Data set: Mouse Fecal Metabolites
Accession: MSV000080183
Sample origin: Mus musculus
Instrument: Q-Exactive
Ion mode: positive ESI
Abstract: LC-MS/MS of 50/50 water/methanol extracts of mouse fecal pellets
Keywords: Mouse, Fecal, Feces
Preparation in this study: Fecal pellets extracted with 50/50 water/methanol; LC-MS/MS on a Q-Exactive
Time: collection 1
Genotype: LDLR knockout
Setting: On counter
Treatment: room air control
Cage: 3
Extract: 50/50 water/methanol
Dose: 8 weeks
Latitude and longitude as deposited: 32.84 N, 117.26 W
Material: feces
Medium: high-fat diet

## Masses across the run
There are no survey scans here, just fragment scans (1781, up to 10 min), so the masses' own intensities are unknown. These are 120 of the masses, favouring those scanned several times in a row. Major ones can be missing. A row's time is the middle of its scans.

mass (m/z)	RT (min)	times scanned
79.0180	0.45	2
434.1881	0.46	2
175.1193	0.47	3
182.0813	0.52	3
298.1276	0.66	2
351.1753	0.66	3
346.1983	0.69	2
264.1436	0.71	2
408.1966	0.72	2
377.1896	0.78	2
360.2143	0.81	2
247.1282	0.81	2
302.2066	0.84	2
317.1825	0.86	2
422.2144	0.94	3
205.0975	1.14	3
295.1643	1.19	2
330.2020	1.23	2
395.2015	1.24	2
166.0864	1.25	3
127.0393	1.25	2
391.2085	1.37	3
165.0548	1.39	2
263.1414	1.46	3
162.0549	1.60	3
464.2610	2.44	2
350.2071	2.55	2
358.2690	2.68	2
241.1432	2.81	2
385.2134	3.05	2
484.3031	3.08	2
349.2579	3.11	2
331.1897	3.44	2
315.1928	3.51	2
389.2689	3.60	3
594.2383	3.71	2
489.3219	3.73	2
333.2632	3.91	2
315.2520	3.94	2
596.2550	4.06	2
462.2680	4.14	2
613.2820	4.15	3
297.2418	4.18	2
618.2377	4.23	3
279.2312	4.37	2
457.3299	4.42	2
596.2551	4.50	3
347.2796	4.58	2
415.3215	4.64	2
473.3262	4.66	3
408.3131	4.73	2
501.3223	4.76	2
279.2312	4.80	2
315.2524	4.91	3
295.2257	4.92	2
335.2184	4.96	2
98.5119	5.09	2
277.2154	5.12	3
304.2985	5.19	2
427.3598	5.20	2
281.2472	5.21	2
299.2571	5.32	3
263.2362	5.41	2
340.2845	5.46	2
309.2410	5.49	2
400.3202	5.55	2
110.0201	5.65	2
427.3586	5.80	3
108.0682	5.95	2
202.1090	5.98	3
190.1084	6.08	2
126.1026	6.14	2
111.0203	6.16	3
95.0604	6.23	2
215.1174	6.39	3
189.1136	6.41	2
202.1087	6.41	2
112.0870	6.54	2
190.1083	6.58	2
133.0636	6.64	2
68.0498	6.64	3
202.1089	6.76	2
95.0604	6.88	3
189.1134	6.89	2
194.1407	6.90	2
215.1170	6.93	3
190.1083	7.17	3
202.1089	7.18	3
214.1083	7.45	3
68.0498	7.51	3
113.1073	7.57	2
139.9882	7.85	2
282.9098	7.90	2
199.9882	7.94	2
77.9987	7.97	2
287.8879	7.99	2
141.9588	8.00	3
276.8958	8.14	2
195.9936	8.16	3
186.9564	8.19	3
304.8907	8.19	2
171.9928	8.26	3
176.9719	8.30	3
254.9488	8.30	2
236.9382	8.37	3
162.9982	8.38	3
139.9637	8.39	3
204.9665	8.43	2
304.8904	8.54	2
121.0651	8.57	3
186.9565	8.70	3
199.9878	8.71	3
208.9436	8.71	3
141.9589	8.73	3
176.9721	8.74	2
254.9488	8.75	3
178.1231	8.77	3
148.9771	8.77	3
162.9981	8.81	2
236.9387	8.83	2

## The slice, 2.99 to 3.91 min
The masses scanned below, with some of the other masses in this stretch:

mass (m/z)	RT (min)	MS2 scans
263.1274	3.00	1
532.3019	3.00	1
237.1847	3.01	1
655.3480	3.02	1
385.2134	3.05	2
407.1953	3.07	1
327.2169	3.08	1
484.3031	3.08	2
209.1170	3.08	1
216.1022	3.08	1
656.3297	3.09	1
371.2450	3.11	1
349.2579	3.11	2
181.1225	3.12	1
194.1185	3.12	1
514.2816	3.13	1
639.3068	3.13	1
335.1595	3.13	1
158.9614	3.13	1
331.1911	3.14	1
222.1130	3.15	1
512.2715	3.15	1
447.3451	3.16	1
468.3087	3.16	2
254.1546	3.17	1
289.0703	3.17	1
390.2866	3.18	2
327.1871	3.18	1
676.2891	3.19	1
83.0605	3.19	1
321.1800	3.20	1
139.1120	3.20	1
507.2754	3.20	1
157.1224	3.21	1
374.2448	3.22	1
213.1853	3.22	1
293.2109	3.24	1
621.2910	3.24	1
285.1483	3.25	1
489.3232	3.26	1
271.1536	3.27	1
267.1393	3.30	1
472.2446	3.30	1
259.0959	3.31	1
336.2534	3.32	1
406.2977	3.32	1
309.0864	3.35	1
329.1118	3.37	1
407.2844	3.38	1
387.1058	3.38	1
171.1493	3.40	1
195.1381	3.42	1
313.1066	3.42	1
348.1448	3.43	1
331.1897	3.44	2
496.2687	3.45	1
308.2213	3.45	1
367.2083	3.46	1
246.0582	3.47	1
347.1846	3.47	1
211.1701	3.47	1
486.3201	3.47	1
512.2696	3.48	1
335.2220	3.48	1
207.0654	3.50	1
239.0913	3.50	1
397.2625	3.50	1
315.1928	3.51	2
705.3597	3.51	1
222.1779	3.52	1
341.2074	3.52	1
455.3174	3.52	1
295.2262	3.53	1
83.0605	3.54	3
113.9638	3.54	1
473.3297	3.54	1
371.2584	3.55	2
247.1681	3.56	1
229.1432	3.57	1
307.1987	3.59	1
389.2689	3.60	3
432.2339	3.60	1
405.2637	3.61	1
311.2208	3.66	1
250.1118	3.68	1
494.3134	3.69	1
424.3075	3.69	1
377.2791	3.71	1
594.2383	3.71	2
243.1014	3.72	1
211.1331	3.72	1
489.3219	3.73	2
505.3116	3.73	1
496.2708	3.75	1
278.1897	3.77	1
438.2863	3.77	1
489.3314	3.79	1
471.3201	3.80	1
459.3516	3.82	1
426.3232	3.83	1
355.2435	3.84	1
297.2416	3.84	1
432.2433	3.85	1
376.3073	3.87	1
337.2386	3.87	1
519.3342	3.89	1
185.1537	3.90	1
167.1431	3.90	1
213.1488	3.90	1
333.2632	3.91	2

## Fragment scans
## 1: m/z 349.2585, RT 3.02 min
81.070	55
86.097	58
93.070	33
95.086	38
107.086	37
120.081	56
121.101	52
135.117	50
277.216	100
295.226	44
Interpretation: Mass differences fit 3 H2O to 295.226. Small ions: 135.117 C10H15+, 121.101 C9H13+, 120.081 C8H10N+, 107.086 C8H11+, 95.086 C7H11+, 93.070 C7H9+, 86.097 C5H12N+, 81.070 C6H9+. Commonly read as 120.081 (phenylalanine immonium), 86.097 (leucine or isoleucine immonium), though other structures fit. Formula: undetermined. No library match.

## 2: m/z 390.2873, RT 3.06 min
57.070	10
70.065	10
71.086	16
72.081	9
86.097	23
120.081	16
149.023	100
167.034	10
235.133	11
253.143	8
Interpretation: Small ions: 120.081 C8H10N+, 86.097 C5H12N+, 72.081 C4H10N+, 71.086 C5H11+, 70.065 C4H8N+, 57.070 C4H9+. Commonly read as 120.081 (phenylalanine immonium), 86.097 (leucine or isoleucine immonium), though other structures fit. Formula: undetermined. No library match.

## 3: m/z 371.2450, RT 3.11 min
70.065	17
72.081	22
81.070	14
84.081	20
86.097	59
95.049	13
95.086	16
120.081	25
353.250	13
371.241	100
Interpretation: Small ions: 120.081 C8H10N+, 95.086 C7H11+, 86.097 C5H12N+, 84.081 C5H10N+, 81.070 C6H9+, 72.081 C4H10N+, 70.065 C4H8N+. Commonly read as 120.081 (phenylalanine immonium), 86.097 (leucine or isoleucine immonium), 84.081 (lysine or pipecolate immonium), though other structures fit. Formula: undetermined. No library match.

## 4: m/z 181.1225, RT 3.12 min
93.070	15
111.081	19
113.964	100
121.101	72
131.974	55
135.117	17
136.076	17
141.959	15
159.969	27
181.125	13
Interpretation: Likely formula C11H16O2 ([M+H]+, ion C11H17O2+). Some main peaks are unassigned, so the spectrum may be mixed.

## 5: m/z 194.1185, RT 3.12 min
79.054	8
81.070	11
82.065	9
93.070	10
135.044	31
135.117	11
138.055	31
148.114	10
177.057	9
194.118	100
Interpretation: Ion formula probably C11H16NO2+. May be an in-source fragment.
Annotated peaks: 79.054 = C6H7+; 81.070 = C6H9+; 82.065 = C5H8N+; 93.070 = C7H9+; 135.044 = C8H7O2+ (C3H9N lost); 135.117 = C10H15+ (CHNO2 lost); 138.055 = C7H8NO2+ (C4H8 lost); 194.118 = precursor

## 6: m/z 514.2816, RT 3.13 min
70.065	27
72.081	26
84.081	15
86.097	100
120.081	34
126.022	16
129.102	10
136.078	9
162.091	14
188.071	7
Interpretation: Likely formula C26H43NO7S ([M+H]+, ion C26H44NO7S+). Class: Steroids and steroid derivatives. A better scan would help confirm this.
Annotated peaks: 70.065 = C4H8N+; 72.081 = C4H10N+; 84.081 = C5H10N+; 86.097 = C5H12N+; 120.081 = C8H10N+; 126.022 = C2H8NO3S+; 162.091 = C10H12NO+; 188.071 = C11H10NO2+
Possible structures for C26H43NO7S [M+H]+ (probability): 7-oxo-taurodeoxycholate, CC(CCC(=O)NCCS(=O)(=O)O)C1CCC2C3C(=O)CC4CC(O)CCC4(C)C3CC(O)C12C, p=16%; CC(CCC(=O)NCCS(=O)(=O)O)C1CCC2C3C(=O)C(O)C4CC(O)CCC4(C)C3CCC12C (in silico), p=3%; CC(CCC(=O)NCCS(=O)(=O)O)C1CC(O)C2=C3CCC4CC(O)CCC4(C)C3CC(O)C21C (in silico), p=3%; none of these, p=78%

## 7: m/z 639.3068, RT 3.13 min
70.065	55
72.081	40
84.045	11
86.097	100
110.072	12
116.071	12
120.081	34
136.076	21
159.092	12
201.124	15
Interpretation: Ion formula probably C33H43N4O9+. Another ion of the same compound would help confirm this.
Annotated peaks: 70.065 = C4H8N+; 72.081 = C4H10N+; 84.045 = C4H6NO+; 86.097 = C5H12N+; 110.072 = C5H8N3+; 116.071 = C5H10NO2+; 120.081 = C8H10N+; 136.076 = C8H10NO+; 159.092 = C10H11N2+; 201.124 = C9H17N2O3+

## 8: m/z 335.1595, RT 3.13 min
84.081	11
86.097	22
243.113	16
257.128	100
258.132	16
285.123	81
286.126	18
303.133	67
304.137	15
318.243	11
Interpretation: Ion formula probably C17H23N2O5+.
Annotated peaks: 84.081 = C5H10N+; 86.097 = C5H12N+; 243.113 = C14H15N2O2+ (C3H8O3 lost); 257.128 = C15H17N2O2+ (C2H6O3 lost); 285.123 = C16H17N2O3+; 303.133 = C16H19N2O4+ (CH4O lost)

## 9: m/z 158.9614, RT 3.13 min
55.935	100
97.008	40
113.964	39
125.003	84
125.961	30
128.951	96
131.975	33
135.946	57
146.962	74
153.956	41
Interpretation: Reads as salt cluster ion.

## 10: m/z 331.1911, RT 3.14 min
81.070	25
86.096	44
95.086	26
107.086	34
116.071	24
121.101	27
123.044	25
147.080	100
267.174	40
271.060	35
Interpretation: Mass differences fit CH2O2 + H2O to 267.174. Small ions: 121.101 C9H13+, 116.071 C5H10NO2+, 107.086 C8H11+, 95.086 C7H11+, 86.096 C5H12N+, 81.070 C6H9+. Commonly read as 86.096 (leucine or isoleucine immonium), though other structures fit. Formula: undetermined. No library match.

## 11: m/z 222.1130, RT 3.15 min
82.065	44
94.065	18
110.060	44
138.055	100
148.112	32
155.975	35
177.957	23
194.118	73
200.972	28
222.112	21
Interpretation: Likely formula C12H15NO3 ([M+H]+, ion C12H16NO3+).
Annotated peaks: 82.065 = C5H8N+; 94.065 = C6H8N+; 110.060 = C6H8NO+; 138.055 = C7H8NO2+ (C5H8O lost); 148.112 = C10H14N+ (C2H2O3 lost); 194.118 = C11H16NO2+ (CO lost); 222.112 = precursor
Possible structures for C12H15NO3 [M+H]+ (probability): CCC(C)C1C(=O)OCc2ccc(C=O)n21, p=42%; Cc1ccc(C=O)n1C1C(=O)OC(C)C1C (in silico), p=3%; none of these, p=55%

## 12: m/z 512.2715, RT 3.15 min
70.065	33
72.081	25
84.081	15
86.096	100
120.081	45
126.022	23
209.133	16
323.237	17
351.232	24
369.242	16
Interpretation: Composition C26H42NO7S+; not identified further. Class: Steroids and steroid derivatives. A better scan would help confirm this.
Annotated peaks: 70.065 = C4H8N+; 72.081 = C4H10N+; 84.081 = C5H10N+; 86.096 = C5H12N+; 120.081 = C8H10N+; 126.022 = C2H8NO3S+; 209.133 = C16H17+; 323.237 = C23H31O+; 351.232 = C24H31O2+; 369.242 = C24H33O3+

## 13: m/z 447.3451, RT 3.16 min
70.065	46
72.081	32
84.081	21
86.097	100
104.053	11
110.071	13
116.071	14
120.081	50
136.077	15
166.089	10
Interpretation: Small ions: 120.081 C8H10N+, 116.071 C5H10NO2+, 86.097 C5H12N+, 84.081 C5H10N+, 72.081 C4H10N+, 70.065 C4H8N+. Commonly read as 120.081 (phenylalanine immonium), 86.097 (leucine or isoleucine immonium), 84.081 (lysine or pipecolate immonium), though other structures fit. Formula: undetermined. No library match.

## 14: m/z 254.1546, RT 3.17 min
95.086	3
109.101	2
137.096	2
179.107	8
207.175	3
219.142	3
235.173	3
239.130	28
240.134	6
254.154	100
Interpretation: Ion formula probably C17H20NO+.
Annotated peaks: 95.086 = C7H11+; 109.101 = C8H13+; 137.096 = C9H13O+; 254.154 = precursor

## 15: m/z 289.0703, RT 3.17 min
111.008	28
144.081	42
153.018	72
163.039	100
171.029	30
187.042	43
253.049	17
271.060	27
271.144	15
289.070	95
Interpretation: Mass differences fit H2O to 271.060, 2 H2O to 253.049. Small ions: 111.008 C5H3O3+. Formula: undetermined. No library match.

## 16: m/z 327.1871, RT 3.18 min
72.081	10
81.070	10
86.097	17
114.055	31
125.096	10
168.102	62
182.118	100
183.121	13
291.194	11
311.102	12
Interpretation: Small ions: 114.055 C5H8NO2+, 86.097 C5H12N+, 81.070 C6H9+, 72.081 C4H10N+. Commonly read as 86.097 (leucine or isoleucine immonium), though other structures fit. Formula: undetermined. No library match.

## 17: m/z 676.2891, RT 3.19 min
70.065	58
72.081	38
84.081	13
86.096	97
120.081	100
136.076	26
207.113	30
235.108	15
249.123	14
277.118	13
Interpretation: Small ions: 120.081 C8H10N+, 86.096 C5H12N+, 84.081 C5H10N+, 72.081 C4H10N+, 70.065 C4H8N+. Commonly read as 120.081 (phenylalanine immonium), 86.096 (leucine or isoleucine immonium), 70.065 (proline immonium), though other structures fit. Formula: undetermined. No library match.

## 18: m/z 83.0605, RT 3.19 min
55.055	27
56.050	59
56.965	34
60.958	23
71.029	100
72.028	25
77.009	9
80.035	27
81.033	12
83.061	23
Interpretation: Composition C4H7N2+; not identified further. A better scan would help confirm this. Some main peaks are unassigned, so the spectrum may be mixed.

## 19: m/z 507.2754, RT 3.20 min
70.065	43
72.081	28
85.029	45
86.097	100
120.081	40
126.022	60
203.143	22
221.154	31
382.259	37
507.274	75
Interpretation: Likely formula C23H42N2O8S ([M+H]+, ion C23H43N2O8S+). A better scan would help confirm this.
Annotated peaks: 70.065 = C4H8N+; 72.081 = C4H10N+; 85.029 = C4H5O2+; 86.097 = C5H12N+; 120.081 = C8H10N+; 126.022 = C2H8NO3S+; 203.143 = C14H19O+; 221.154 = C14H21O2+; 382.259 = C21H36NO5+; 507.274 = precursor

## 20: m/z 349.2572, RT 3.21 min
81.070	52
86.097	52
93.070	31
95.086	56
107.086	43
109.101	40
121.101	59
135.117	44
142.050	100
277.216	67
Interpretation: Small ions: 142.050 C6H8NO3+, 135.117 C10H15+, 121.101 C9H13+, 109.101 C8H13+, 107.086 C8H11+, 95.086 C7H11+, 93.070 C7H9+, 86.097 C5H12N+, 81.070 C6H9+. Commonly read as 86.097 (leucine or isoleucine immonium), though other structures fit. Formula: undetermined. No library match.

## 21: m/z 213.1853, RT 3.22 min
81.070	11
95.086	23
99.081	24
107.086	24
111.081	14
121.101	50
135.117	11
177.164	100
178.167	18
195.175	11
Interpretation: Likely formula C13H24O2 ([M+H]+, ion C13H25O2+).
Annotated peaks: 81.070 = C6H9+; 95.086 = C7H11+; 99.081 = C6H11O+; 107.086 = C8H11+; 111.081 = C7H11O+; 135.117 = C10H15+; 177.164 = C13H21+ (2 H2O lost); 195.175 = C13H23O+ (H2O lost)

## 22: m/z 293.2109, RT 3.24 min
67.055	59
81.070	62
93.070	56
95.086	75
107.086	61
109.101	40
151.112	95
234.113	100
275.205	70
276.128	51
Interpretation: Small ions: 109.101 C8H13+, 107.086 C8H11+, 95.086 C7H11+, 93.070 C7H9+, 81.070 C6H9+, 67.055 C5H7+. Formula: undetermined. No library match.

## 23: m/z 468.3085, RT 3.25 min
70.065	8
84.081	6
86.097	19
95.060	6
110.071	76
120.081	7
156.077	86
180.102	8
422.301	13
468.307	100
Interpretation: Likely formula C24H41N3O6 ([M+H]+, ion C24H42N3O6+). Class: Carboxylic acids and derivatives.
Annotated peaks: 70.065 = C4H8N+; 84.081 = C5H10N+; 86.097 = C5H12N+; 95.060 = C5H7N2+; 110.071 = C5H8N3+; 120.081 = C8H10N+; 156.077 = C6H10N3O2+; 180.102 = C10H14NO2+; 422.301 = C23H40N3O4+ (CH2O2 lost); 468.307 = precursor

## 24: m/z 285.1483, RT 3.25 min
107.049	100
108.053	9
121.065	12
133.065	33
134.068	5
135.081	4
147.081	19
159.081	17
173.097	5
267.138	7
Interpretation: Enterodiol, C18H22O4, [M+H-H2O]+, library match (level 2). SMILES OCC(Cc1cccc(O)c1)C(CO)Cc1cccc(O)c1. Compound class: Lignans, neolignans and related compounds > Dibenzylbutane lignans.
Annotated peaks: 107.049 = C7H7O+ from *Cc1cccc(O)c1; 121.065 = C8H9O+; 133.065 = C9H9O+; 135.081 = C9H11O+; 147.081 = C10H11O+; 159.081 = C11H11O+; 173.097 = C12H13O+; 267.138 = C18H19O2+ (H2O lost)

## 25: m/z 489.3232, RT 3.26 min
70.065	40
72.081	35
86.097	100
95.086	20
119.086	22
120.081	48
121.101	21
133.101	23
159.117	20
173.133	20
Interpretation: Small ions: 173.133 C13H17+, 159.117 C12H15+, 133.101 C10H13+, 121.101 C9H13+, 120.081 C8H10N+, 119.086 C9H11+, 95.086 C7H11+, 86.097 C5H12N+, 72.081 C4H10N+, 70.065 C4H8N+. Commonly read as 120.081 (phenylalanine immonium), 86.097 (leucine or isoleucine immonium), 70.065 (proline immonium), though other structures fit. Formula: undetermined. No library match.

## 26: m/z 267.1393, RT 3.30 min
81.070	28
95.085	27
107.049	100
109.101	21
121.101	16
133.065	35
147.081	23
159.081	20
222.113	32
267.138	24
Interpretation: Elutes with scan 24, and together they fit one molecule, C18H22O4, as [M+H-H2O]+ there and [M+H-2H2O]+ here. From this scan alone: Small ions: 121.101 C9H13+, 109.101 C8H13+, 95.085 C7H11+, 81.070 C6H9+. Formula: undetermined. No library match.

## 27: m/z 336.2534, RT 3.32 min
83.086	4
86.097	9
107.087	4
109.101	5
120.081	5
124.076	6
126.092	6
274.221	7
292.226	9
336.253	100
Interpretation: Ion formula probably C20H34NO3+.
Annotated peaks: 83.086 = C6H11+; 86.097 = C5H12N+; 107.087 = C8H11+; 109.101 = C8H13+; 120.081 = C8H10N+; 124.076 = C7H10NO+; 126.092 = C7H12NO+; 292.226 = C18H30NO2+ (C2H4O lost); 336.253 = precursor

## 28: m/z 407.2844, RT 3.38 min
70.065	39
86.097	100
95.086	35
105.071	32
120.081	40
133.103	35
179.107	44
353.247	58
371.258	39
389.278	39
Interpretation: Small ions: 120.081 C8H10N+, 105.071 C8H9+, 95.086 C7H11+, 86.097 C5H12N+, 70.065 C4H8N+. Commonly read as 120.081 (phenylalanine immonium), 86.097 (leucine or isoleucine immonium), 70.065 (proline immonium), though other structures fit. Formula: undetermined. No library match.

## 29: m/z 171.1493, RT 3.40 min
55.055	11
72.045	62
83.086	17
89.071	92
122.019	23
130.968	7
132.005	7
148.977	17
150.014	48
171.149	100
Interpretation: [M+H]+ of C9H18N2O; best candidate, uncertain: 3-Cyclohexyl-1,1-dimethylurea, CN(C)C(=O)NC1CCCCC1.
Annotated peaks: 55.055 = C4H7+; 72.045 = C3H6NO+ (C6H13N lost); 83.086 = C6H11+ (C3H8N2O lost); 89.071 = C3H9N2O+ (C6H10 lost); 171.149 = precursor
Possible structures for C9H18N2O [M+H]+ (probability): 3-Cyclohexyl-1,1-dimethylurea, CN(C)C(=O)NC1CCCCC1, p=62%; none of these, p=38%

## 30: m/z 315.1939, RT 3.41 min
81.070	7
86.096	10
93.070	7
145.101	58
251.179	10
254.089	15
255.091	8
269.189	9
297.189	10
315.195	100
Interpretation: Mass differences fit CH2O2 to 269.189, CH2O2 + H2O to 251.179. Small ions: 145.101 C11H13+, 93.070 C7H9+, 86.096 C5H12N+, 81.070 C6H9+. Commonly read as 86.096 (leucine or isoleucine immonium), though other structures fit. Formula: undetermined. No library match.

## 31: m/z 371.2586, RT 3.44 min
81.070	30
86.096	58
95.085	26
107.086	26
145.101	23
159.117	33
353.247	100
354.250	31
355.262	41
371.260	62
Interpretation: Mass differences fit H2O to 353.247. Small ions: 159.117 C12H15+, 145.101 C11H13+, 107.086 C8H11+, 95.085 C7H11+, 86.096 C5H12N+, 81.070 C6H9+. Commonly read as 86.096 (leucine or isoleucine immonium), though other structures fit. Formula: undetermined. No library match.

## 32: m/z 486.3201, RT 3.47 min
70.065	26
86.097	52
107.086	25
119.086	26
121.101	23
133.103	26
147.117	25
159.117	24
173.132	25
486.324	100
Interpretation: Ion formula probably C29H44NO5+.
Annotated peaks: 70.065 = C4H8N+; 86.097 = C5H12N+; 107.086 = C8H11+; 119.086 = C9H11+; 121.101 = C9H13+; 147.117 = C11H15+; 159.117 = C12H15+; 173.132 = C13H17+; 486.324 = precursor

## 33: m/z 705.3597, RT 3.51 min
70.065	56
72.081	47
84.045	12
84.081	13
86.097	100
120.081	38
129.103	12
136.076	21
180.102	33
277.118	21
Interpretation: Small ions: 120.081 C8H10N+, 86.097 C5H12N+, 84.081 C5H10N+, 84.045 C4H6NO+, 72.081 C4H10N+, 70.065 C4H8N+. Commonly read as 120.081 (phenylalanine immonium), 86.097 (leucine or isoleucine immonium), 70.065 (proline immonium), though other structures fit. Formula: undetermined. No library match.

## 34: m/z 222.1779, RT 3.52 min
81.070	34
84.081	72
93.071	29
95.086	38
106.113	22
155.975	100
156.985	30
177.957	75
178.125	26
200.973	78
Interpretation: Formula: undetermined. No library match.

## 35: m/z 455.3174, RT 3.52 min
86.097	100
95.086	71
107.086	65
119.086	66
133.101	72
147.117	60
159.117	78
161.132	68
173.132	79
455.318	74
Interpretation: Small ions: 161.132 C12H17+, 159.117 C12H15+, 147.117 C11H15+, 133.101 C10H13+, 119.086 C9H11+, 107.086 C8H11+, 95.086 C7H11+, 86.097 C5H12N+. Commonly read as 86.097 (leucine or isoleucine immonium), though other structures fit. Formula: undetermined. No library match.

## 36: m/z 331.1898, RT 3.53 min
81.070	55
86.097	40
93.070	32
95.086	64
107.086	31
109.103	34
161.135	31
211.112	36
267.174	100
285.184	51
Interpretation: Mass differences fit CH2O2 to 285.184, CH2O2 + H2O to 267.174. Small ions: 109.103 C8H13+, 107.086 C8H11+, 95.086 C7H11+, 93.070 C7H9+, 86.097 C5H12N+, 81.070 C6H9+. Commonly read as 86.097 (leucine or isoleucine immonium), though other structures fit. Formula: undetermined. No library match.

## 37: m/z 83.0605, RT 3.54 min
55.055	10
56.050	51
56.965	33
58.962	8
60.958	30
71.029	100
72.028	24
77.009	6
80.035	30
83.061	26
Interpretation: Composition C4H7N2+; not identified further. A better scan would help confirm this. Some main peaks are unassigned, so the spectrum may be mixed.

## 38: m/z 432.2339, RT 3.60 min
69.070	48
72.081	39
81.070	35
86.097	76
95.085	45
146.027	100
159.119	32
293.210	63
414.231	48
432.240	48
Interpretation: Small ions: 95.085 C7H11+, 86.097 C5H12N+, 81.070 C6H9+, 72.081 C4H10N+, 69.070 C5H9+. Commonly read as 86.097 (leucine or isoleucine immonium), though other structures fit. Formula: undetermined. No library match.

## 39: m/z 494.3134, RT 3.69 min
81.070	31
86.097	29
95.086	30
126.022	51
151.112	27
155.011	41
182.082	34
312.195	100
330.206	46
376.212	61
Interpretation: Ion formula probably C27H44NO7+. A better scan would help confirm this.
Annotated peaks: 81.070 = C6H9+; 86.097 = C5H12N+; 95.086 = C7H11+; 151.112 = C10H15O+; 182.082 = C9H12NO3+; 330.206 = C20H28NO3+; 376.212 = C21H30NO5+

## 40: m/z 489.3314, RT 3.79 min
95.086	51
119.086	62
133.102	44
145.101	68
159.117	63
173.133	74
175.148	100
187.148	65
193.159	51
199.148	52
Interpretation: Small ions: 173.133 C13H17+, 159.117 C12H15+, 145.101 C11H13+, 133.102 C10H13+, 119.086 C9H11+, 95.086 C7H11+. Formula candidates: C28H45N2O5+ 0.19. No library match.

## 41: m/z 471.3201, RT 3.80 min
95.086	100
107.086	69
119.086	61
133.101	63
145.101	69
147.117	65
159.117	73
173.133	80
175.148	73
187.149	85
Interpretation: Small ions: 173.133 C13H17+, 159.117 C12H15+, 147.117 C11H15+, 145.101 C11H13+, 133.101 C10H13+, 119.086 C9H11+, 107.086 C8H11+, 95.086 C7H11+. Formula candidates: C29H41F2N2O+ 0.67; C28H43N2O4+ 0.30. Top candidate: [M+H]+ of C29H40F2N2O. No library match.

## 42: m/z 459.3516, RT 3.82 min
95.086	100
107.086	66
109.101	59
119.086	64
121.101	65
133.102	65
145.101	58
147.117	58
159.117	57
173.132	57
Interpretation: Small ions: 159.117 C12H15+, 147.117 C11H15+, 145.101 C11H13+, 133.102 C10H13+, 121.101 C9H13+, 119.086 C9H11+, 109.101 C8H13+, 107.086 C8H11+, 95.086 C7H11+. Formula: undetermined. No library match.

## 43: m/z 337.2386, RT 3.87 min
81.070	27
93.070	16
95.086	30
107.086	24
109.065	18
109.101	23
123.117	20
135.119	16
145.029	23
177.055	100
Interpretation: Likely formula C20H32O4 ([M+H]+, ion C20H33O4+).
Annotated peaks: 81.070 = C6H9+; 93.070 = C7H9+; 95.086 = C7H11+; 107.086 = C8H11+; 109.065 = C7H9O+; 109.101 = C8H13+; 123.117 = C9H15+; 145.029 = C9H5O2+; 177.055 = C10H9O3+

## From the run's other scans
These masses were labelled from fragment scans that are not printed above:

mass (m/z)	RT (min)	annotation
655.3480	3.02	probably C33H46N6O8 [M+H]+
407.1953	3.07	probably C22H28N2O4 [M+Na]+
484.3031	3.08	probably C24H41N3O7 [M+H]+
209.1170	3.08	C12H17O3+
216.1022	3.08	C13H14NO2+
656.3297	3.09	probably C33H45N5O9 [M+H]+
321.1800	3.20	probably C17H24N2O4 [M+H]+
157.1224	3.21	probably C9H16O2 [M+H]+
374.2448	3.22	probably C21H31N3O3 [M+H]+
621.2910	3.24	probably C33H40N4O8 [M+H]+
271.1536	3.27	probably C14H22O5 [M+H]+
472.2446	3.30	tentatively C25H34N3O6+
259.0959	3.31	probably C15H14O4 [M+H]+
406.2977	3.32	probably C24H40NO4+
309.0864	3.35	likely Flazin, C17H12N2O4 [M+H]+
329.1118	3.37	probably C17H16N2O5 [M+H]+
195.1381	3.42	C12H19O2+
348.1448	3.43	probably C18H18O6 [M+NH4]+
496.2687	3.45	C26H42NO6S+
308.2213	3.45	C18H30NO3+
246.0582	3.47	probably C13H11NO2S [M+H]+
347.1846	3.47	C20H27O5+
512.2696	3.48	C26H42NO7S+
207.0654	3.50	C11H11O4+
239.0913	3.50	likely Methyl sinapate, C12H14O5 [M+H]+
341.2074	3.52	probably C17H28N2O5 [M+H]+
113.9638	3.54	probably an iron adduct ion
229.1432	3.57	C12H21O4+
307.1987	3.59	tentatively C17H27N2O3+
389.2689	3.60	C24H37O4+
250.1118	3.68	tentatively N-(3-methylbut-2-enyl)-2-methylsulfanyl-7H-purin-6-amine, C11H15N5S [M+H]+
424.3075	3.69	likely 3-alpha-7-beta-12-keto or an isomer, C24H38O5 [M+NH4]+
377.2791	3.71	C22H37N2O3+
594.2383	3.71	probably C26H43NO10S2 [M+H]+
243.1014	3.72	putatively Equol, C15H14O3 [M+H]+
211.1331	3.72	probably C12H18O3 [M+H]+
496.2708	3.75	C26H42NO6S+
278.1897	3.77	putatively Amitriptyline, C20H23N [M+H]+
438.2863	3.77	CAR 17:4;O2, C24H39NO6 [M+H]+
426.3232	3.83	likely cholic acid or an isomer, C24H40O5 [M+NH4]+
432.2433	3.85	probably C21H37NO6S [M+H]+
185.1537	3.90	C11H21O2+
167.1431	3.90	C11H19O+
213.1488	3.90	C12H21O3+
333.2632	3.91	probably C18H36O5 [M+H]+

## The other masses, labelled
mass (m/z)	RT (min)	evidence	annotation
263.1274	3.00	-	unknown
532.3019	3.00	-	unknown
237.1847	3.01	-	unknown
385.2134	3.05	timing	probably [M+H]+ of the molecule that gives 407.1953 (C22H28N2O4)
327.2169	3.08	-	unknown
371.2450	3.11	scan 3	unknown
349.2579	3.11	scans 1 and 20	unknown
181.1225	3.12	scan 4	probably C11H16O2 [M+H]+ (the spectrum may be mixed)
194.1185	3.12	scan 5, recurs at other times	tentatively C11H16NO2+ (perhaps background, or a peak's tail)
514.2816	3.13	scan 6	probably C26H43NO7S [M+H]+
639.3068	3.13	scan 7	tentatively C33H43N4O9+
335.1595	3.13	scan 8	tentatively C17H23N2O5+
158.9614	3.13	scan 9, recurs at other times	probably a salt cluster ion (perhaps background, or a peak's tail)
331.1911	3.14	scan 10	unknown
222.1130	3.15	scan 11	probably C12H15NO3 [M+H]+
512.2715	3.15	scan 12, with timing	probably C26H42NO7S+, though it may just be [M+2Na-H]+ of the molecule that gives 468.3087 (C24H41N3O6)
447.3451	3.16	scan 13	unknown
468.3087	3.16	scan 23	probably C24H41N3O6 [M+H]+
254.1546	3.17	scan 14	tentatively C17H20NO+
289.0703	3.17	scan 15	unknown
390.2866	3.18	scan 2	unknown
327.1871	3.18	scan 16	unknown
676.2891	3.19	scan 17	unknown
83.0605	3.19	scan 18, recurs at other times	probably C4H7N2+ (the spectrum may be mixed) (perhaps background, or a peak's tail)
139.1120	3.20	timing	probably [M+H-H2O]+ of the molecule that gives 157.1224 (C9H16O2)
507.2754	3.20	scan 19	probably C23H42N2O8S [M+H]+
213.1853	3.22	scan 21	probably C13H24O2 [M+H]+
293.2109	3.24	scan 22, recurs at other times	unknown (perhaps background, or a peak's tail)
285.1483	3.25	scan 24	putatively Enterodiol, C18H22O4 [M+H-H2O]+
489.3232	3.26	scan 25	unknown
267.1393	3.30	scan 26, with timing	probably [M+H-2H2O]+ of the molecule that gives 285.1483 (putatively Enterodiol)
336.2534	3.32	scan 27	tentatively C20H34NO3+
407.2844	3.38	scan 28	unknown
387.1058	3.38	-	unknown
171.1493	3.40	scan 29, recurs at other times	tentatively 3-Cyclohexyl-1,1-dimethylurea, C9H18N2O [M+H]+ (perhaps background, or a peak's tail)
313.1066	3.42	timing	probably [M+H-H2O]+ of the molecule that gives 348.1448 (C18H18O6)
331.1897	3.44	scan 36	unknown
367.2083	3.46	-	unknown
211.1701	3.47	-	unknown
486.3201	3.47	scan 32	tentatively C29H44NO5+
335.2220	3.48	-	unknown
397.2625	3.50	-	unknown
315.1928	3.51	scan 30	unknown
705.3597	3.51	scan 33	unknown
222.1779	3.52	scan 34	unknown
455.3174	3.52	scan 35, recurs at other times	unknown (perhaps background, or a peak's tail)
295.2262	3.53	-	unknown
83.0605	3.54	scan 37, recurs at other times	probably C4H7N2+ (the spectrum may be mixed) (perhaps background, or a peak's tail)
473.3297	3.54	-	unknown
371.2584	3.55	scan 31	unknown
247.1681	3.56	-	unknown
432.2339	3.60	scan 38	unknown
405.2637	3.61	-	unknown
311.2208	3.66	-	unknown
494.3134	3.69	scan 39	tentatively C27H44NO7+
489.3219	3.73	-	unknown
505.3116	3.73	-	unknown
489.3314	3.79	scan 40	unknown
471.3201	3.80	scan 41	unknown
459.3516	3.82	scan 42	unknown
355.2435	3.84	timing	probably [M+Na]+ of the molecule that gives 333.2632 (C18H36O5)
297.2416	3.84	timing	probably [M+H-2H2O]+ of the molecule that gives 333.2632 (C18H36O5)
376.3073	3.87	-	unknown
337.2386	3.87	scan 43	probably C20H32O4 [M+H]+
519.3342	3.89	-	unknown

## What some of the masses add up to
- At 3.07 min, 2 masses probably come from one molecule, C22H28N2O4: 407.1953 [M+Na]+ and 385.2134 [M+H]+.
- At 3.21 min, 2 masses probably come from one molecule, C9H16O2: 157.1224 [M+H]+ and 139.1120 [M+H-H2O]+.
- At 3.25 min, 2 masses probably come from one molecule, putatively Enterodiol (C18H22O4): 285.1483 [M+H-H2O]+ and 267.1393 [M+H-2H2O]+.
- At 3.43 min, 2 masses probably come from one molecule, C18H18O6: 348.1448 [M+NH4]+ and 313.1066 [M+H-H2O]+.
- At 3.91 min, 3 masses probably come from one molecule, C18H36O5: 333.2632 [M+H]+, 355.2435 [M+Na]+ and 297.2416 [M+H-2H2O]+.